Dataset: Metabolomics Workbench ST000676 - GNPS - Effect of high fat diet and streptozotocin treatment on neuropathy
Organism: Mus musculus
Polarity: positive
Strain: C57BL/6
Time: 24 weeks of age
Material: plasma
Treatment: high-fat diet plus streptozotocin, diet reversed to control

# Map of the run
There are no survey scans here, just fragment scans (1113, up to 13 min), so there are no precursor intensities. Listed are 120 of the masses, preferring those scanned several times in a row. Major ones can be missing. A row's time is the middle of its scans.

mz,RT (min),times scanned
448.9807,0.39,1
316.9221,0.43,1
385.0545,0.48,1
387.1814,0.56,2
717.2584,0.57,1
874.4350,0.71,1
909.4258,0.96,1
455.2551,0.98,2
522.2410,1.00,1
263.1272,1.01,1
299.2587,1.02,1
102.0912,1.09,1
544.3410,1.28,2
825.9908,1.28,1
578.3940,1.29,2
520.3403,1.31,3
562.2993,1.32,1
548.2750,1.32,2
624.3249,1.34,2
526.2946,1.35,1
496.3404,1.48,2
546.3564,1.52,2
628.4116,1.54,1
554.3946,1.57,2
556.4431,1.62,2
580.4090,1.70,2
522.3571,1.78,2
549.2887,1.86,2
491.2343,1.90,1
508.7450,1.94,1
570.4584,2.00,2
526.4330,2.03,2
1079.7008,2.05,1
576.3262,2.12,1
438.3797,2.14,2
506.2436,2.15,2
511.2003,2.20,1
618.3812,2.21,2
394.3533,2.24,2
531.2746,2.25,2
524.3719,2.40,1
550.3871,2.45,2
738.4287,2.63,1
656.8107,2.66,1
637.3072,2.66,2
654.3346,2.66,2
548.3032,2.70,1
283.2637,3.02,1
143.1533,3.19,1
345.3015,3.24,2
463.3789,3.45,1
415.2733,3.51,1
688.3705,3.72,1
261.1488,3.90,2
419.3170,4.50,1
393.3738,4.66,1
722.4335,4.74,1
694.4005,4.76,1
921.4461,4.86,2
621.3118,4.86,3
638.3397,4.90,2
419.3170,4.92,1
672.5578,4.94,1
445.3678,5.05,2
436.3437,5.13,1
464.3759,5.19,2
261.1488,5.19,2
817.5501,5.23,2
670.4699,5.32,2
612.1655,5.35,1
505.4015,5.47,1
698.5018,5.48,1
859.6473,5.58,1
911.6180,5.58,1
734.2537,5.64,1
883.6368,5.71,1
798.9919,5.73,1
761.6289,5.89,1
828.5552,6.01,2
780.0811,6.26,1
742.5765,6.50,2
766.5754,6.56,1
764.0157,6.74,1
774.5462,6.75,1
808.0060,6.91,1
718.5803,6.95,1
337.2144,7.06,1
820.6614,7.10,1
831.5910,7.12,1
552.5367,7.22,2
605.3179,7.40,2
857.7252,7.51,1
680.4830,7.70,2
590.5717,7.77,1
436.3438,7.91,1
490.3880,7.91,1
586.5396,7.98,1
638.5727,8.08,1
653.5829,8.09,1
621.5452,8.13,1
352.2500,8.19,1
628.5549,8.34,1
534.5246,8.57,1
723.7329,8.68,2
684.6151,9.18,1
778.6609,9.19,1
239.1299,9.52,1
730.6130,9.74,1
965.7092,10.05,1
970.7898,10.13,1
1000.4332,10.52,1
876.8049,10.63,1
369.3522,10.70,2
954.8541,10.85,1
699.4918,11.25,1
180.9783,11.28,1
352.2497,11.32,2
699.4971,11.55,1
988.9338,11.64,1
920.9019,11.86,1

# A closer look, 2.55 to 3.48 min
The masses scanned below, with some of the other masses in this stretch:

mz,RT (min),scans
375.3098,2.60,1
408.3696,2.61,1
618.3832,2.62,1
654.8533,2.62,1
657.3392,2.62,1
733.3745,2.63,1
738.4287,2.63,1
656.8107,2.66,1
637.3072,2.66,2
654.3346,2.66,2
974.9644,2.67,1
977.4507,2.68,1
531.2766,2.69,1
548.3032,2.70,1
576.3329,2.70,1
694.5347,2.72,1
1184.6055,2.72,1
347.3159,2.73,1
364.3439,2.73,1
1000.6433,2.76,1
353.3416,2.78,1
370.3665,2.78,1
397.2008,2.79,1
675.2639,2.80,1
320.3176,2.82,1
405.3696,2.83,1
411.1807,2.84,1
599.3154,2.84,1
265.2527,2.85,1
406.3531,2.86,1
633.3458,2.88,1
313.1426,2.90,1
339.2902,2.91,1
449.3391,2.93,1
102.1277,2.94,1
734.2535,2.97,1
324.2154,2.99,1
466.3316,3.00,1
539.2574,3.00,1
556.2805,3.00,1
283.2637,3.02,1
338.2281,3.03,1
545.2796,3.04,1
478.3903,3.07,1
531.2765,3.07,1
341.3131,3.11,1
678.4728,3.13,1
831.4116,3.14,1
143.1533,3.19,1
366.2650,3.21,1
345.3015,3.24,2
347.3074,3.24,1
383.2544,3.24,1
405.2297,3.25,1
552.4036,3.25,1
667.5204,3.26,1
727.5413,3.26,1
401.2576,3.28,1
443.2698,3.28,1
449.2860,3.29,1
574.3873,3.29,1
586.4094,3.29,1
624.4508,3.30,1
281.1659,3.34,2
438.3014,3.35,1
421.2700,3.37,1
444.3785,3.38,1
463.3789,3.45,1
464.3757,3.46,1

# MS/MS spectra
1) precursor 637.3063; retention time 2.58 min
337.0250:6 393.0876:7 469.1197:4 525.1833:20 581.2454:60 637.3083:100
Best ion formula, uncertain: C33H51O8P2+. Another ion of the same compound would help confirm this.
Assigned peaks: 637.3083: C33H51O8P2+ (precursor); 581.2454: C29H43O8P2+ (C4H8 lost); 525.1833: C25H35O8P2+; 469.1197: C21H27O8P2+; 393.0876: C15H23O8P2+

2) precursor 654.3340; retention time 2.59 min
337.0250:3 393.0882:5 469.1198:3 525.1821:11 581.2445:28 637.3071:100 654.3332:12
Tentatively CC(C)(C)c1ccc(OP2(=O)OCC3(CO2)COP(=O)(Oc2ccc(C(C)(C)C)cc2C(C)(C)C)OC3)c(C(C)(C)C)c1 (C33H50O8P2, [M+NH4]+).
Candidates for C33H50O8P2 [M+NH4]+, with the chance of each: CC(C)(C)c1ccc(OP2(=O)OCC3(CO2)COP(=O)(Oc2ccc(C(C)(C)C)cc2C(C)(C)C)OC3)c(C(C)(C)C)c1, p=0.63; not listed, p=0.37
Assigned peaks: 654.3332: C33H54NO8P2+ (precursor); 637.3071: C33H51O8P2+ (NH3 lost); 581.2445: C29H43O8P2+ (C4H11N lost); 525.1821: C25H35O8P2+

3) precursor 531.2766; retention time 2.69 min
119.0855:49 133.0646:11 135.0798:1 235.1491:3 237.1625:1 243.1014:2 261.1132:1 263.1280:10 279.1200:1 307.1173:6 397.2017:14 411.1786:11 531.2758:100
Best ion formula, uncertain: C33H39O6+. Another ion of the same compound would help confirm this.
Assigned peaks: 531.2758: C33H39O6+ (precursor); 411.1786: C24H27O6+; 397.2017: C24H29O5+; 307.1173: C16H19O6+; 263.1280: C15H19O4+; 243.1014: C15H15O3+; 235.1491: C18H19+; 133.0646: C9H9O+; 119.0855: C9H11+

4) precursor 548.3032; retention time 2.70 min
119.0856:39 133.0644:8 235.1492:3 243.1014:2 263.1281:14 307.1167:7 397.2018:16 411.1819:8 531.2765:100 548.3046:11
Ion C33H42NO6+, likely [M+NH4]+ of C33H38O6; structure open.
Assigned peaks: 548.3046: C33H42NO6+ (precursor); 531.2765: C33H39O6+ (NH3 lost); 411.1819: C24H27O6+; 397.2018: C24H29O5+; 307.1167: C16H19O6+; 263.1281: C15H19O4+; 133.0644: C9H9O+; 119.0856: C9H11+

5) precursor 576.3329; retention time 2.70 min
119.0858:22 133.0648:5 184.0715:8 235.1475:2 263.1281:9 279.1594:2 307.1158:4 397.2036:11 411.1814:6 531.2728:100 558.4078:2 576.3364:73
Precursor loses C2H7N to 531.2728. Small ions: 119.0858 C9H11+. Candidate ion formulas, none certain: C35H46NO6+, score 0.16. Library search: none.

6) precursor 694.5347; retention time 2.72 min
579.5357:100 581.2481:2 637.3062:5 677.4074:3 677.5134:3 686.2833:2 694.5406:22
Best ion formula, uncertain: C37H77NO8P+. This scan alone may not settle the call.

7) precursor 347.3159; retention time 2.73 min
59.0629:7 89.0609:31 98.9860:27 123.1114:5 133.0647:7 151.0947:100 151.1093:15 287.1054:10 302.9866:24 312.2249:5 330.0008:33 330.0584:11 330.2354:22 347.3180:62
Ion formula C20H43O4+; adduct and structure open. This scan alone may not settle the call.

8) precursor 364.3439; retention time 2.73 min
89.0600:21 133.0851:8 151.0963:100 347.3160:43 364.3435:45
Likely 2-[2-(2-tetradecoxyethoxy)ethoxy]ethanol, CCCCCCCCCCCCCCOCCOCCOCCO or a close isomer (C20H42O4, [M+NH4]+).
Assigned peaks: 364.3435: C20H46NO4+ (precursor); 347.3160: C20H43O4+ (NH3 lost); 151.0963: C6H15O4+

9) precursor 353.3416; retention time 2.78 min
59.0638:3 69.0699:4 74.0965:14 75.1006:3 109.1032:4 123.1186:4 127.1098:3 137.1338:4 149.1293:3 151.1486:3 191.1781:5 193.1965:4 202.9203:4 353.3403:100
Ion formula C23H45O2+; adduct and structure open. Another ion of the same compound would help confirm this.

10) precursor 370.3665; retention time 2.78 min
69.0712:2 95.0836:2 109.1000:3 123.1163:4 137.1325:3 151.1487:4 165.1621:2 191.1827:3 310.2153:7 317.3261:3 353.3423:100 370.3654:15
Ion C23H48NO2+, likely [M+NH4]+ of C23H44O2; structure open.
Assigned peaks: 370.3654: C23H48NO2+ (precursor); 353.3423: C23H45O2+ (NH3 lost); 151.1487: C11H19+

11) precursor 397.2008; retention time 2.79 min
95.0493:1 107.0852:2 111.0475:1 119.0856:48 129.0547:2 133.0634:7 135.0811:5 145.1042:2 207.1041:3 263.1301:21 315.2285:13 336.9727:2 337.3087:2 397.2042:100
Small ions: 135.0811 C9H11O+, 119.0856 C9H11+. Formula: undetermined. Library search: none.

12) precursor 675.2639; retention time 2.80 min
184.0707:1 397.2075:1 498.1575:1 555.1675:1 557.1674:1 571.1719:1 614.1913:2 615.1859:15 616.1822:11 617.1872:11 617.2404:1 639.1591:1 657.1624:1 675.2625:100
Best ion formula, uncertain: C33H50KO8P2+. Another ion of the same compound would help confirm this.

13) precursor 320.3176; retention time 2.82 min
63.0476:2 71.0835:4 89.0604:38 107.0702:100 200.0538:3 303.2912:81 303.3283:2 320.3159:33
[M+NH4]+ of C18H38O3; a weak lead is 2-(2-tetradecoxyethoxy)ethanol, CCCCCCCCCCCCCCOCCOCCO or something close to it.
Assigned peaks: 320.3159: C18H42NO3+ (precursor); 303.2912: C18H39O3+ (NH3 lost); 107.0702: C4H11O3+

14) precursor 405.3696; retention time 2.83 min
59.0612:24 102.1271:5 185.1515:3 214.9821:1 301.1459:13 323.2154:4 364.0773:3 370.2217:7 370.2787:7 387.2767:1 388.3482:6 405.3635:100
Small ions: 102.1271 C6H16N+, 59.0612 C2H7N2+. Formula: undetermined. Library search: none.

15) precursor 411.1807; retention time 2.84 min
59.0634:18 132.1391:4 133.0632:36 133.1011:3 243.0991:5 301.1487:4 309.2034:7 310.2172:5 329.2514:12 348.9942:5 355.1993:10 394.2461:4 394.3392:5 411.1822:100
Small ions: 133.1011 C10H13+, 132.1391 C7H18NO+. Formula: undetermined. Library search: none.

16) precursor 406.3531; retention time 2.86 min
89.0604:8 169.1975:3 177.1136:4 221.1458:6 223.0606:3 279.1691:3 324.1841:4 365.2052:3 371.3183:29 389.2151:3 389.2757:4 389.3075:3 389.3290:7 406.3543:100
Best ion formula, uncertain: C22H48NO5+. The call may need more than this one scan.

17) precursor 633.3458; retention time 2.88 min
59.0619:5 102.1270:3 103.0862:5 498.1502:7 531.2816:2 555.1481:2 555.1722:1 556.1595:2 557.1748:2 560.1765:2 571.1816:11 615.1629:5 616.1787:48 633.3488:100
Small ions: 103.0862 C4H11N2O+, 102.1270 C6H16N+. Formula: undetermined. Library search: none.

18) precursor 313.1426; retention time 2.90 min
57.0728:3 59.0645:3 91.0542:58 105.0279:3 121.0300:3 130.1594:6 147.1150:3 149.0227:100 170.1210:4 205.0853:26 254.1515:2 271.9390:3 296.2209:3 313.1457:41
Likely Benzyl butyl phthalate, CCCCOC(=O)c1ccccc1C(=O)OCc1ccccc1 or a close isomer (C19H20O4, [M+H]+). This scan alone may not settle the call.
Assigned peaks: 313.1457: C19H21O4+ (precursor); 205.0853: C12H13O3+; 149.0227: C8H5O3+; 91.0542: C7H7+

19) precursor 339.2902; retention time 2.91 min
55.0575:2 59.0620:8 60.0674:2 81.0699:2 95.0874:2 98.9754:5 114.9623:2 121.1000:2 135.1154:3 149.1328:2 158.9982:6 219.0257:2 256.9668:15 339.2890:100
Small ions: 149.1328 C11H17+, 81.0699 C6H9+. Formula: undetermined. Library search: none.

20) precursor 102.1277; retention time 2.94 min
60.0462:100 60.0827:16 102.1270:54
Best ion formula, uncertain: C6H16N+.

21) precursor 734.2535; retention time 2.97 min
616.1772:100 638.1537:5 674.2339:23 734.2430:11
Candidate ion formulas, none certain: C31H44NO19+, score 0.13. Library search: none.

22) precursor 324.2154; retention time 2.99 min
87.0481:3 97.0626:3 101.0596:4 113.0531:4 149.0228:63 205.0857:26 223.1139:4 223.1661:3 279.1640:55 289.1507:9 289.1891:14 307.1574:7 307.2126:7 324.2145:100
Best ion formula, uncertain: C18H30NO4+. This scan alone may not settle the call.

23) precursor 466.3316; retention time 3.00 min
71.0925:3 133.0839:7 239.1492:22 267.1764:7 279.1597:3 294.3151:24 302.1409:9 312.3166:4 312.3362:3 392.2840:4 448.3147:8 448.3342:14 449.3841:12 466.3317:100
Best ion formula, uncertain: C23H49NO6P+.

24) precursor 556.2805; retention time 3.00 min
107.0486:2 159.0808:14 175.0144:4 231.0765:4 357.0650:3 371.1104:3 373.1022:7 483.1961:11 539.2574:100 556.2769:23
Candidate ion formulas, none certain: C30H39FN3O6+, score 0.15. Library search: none.

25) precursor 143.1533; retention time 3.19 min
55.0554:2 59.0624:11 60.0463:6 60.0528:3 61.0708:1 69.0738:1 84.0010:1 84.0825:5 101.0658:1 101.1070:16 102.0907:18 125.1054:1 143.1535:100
Small ions: 101.1070 C5H13N2+. Formula: undetermined. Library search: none.

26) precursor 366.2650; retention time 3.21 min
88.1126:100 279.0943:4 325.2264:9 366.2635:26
Best ion formula, uncertain: C21H36NO4+.
Assigned peaks: 366.2635: C21H36NO4+ (precursor); 88.1126: C5H14N+

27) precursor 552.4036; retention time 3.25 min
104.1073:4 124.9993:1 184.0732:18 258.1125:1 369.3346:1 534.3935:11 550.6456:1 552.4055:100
lysophosphatidylcholine; LPC 20:0; C28H58NO7P; [M+H]+. The spectrum gives chain length, not branching or attachment site.
Assigned peaks: 552.4055: C28H59NO7P+ (precursor); 534.3935: C28H57NO6P+ (H2O lost); 184.0732: C5H15NO4P+; 104.1073: C5H14NO+

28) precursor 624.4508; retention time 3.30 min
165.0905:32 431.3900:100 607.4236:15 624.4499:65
Ion C35H62NO8+, likely [M+NH4]+ of C35H58O8; structure open. Class: Prenol lipids.
Candidates for C35H58O8 [M+NH4]+, with the chance of each: Cc1c(C)c2c(c(C)c1OC1OC(C(=O)O)C(O)C(O)C1O)CCC(C)(CCCC(C)CCCC(C)CCCC(C)C)O2 (in silico), p=0.23; not listed, p=0.77
Assigned peaks: 624.4499: C35H62NO8+ (precursor); 607.4236: C35H59O8+ (NH3 lost); 431.3900: C29H51O2+; 165.0905: C10H13O2+

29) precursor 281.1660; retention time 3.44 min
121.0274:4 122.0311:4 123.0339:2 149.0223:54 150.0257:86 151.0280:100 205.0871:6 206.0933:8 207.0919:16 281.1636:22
Best ion formula, uncertain: C16H23O4+. What was isolated is the M+2 isotope of that ion.

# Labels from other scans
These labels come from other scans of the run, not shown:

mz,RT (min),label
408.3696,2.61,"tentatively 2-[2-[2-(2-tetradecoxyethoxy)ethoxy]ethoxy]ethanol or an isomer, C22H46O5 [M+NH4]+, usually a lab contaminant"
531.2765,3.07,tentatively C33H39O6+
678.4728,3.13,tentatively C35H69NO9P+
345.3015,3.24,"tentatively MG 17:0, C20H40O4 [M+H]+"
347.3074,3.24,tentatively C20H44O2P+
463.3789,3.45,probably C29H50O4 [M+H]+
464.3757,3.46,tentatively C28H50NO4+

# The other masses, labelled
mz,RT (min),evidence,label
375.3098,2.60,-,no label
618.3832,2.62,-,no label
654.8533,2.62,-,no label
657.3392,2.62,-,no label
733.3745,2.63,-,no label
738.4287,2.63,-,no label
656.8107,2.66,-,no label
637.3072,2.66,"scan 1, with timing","probably [M+H]+ of the molecule that gives 654.3346 (C33H50O8P2), usually a lab contaminant"
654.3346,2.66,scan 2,"tentatively CC(C)(C)c1ccc(OP2(=O)OCC3(CO2)COP(=O)(Oc2ccc(C(C)(C)C)cc2C(C)(C)C)OC3)c(C(C)(C)C)c1, C33H50O8P2 [M+NH4]+, usually a lab contaminant"
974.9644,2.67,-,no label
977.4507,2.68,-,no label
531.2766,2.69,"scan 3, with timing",probably [M+H]+ of the molecule that gives 548.3032 (C33H38O6)
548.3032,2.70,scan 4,probably C33H38O6 [M+NH4]+
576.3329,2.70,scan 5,no label
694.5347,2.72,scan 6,tentatively C37H77NO8P+
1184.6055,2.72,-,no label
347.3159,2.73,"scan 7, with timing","probably [M+H]+ of the molecule that gives 364.3439 (likely 2-[2-(2-tetradecoxyethoxy)ethoxy]ethanol or an isomer), usually a lab contaminant"
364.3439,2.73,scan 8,"likely 2-[2-(2-tetradecoxyethoxy)ethoxy]ethanol or an isomer, C20H42O4 [M+NH4]+, usually a lab contaminant"
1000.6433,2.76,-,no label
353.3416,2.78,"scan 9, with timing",probably [M+H]+ of the molecule that gives 370.3665 (C23H44O2)
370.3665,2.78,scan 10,probably C23H44O2 [M+NH4]+
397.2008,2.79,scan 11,no label
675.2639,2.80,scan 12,tentatively C33H50KO8P2+
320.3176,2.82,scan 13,"tentatively 2-(2-tetradecoxyethoxy)ethanol or an isomer, C18H38O3 [M+NH4]+, usually a lab contaminant"
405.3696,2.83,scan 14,no label
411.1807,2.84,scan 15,no label
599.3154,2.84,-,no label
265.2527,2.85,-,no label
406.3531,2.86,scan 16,tentatively C22H48NO5+
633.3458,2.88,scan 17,no label
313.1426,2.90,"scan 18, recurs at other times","likely Benzyl butyl phthalate or an isomer, C19H20O4 [M+H]+, usually a lab contaminant (perhaps background, or a peak's tail)"
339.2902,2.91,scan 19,no label
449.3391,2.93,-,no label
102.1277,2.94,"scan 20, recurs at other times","tentatively C6H16N+ (perhaps background, or a peak's tail)"
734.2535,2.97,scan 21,no label
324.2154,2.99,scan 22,tentatively C18H30NO4+
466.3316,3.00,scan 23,tentatively C23H49NO6P+
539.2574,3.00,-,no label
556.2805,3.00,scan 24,no label
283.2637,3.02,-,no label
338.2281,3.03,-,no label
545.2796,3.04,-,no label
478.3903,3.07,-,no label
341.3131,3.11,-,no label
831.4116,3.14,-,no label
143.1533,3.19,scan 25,no label
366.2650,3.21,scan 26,tentatively C21H36NO4+
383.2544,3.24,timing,probably [M+K]+ of the molecule that gives 345.3015 (tentatively MG 17:0)
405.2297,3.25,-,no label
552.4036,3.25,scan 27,"LPC 20:0, C28H58NO7P [M+H]+"
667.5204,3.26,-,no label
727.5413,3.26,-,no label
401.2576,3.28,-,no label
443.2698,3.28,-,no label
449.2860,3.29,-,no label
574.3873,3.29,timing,probably [M+Na]+ of the molecule that gives 552.4036 (LPC 20:0)
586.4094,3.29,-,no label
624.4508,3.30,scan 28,probably C35H58O8 [M+NH4]+
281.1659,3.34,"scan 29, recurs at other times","perhaps an isotope peak of C16H23O4+ (perhaps background, or a peak's tail)"
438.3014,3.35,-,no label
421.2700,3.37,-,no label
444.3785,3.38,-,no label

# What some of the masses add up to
- At 2.66 min, 2 masses probably come from one molecule, tentatively CC(C)(C)c1ccc(OP2(=O)OCC3(CO2)COP(=O)(Oc2ccc(C(C)(C)C)cc2C(C)(C)C)OC3)c(C(C)(C)C)c1 (C33H50O8P2), usually a lab contaminant: 654.3346 [M+NH4]+ and 637.3072 [M+H]+.
- At 2.70 min, 2 masses probably come from one molecule, C33H38O6: 548.3032 [M+NH4]+ and 531.2766 [M+H]+.
- At 2.73 min, 2 masses probably come from one molecule, likely 2-[2-(2-tetradecoxyethoxy)ethoxy]ethanol or an isomer (C20H42O4), usually a lab contaminant: 364.3439 [M+NH4]+ and 347.3159 [M+H]+.
- At 2.78 min, 2 masses probably come from one molecule, C23H44O2: 370.3665 [M+NH4]+ and 353.3416 [M+H]+.
- At 3.24 min, 2 masses probably come from one molecule, tentatively MG 17:0 (C20H40O4): 345.3015 [M+H]+ and 383.2544 [M+K]+.
- At 3.25 min, 2 masses probably come from one molecule, LPC 20:0 (C28H58NO7P): 552.4036 [M+H]+ and 574.3873 [M+Na]+.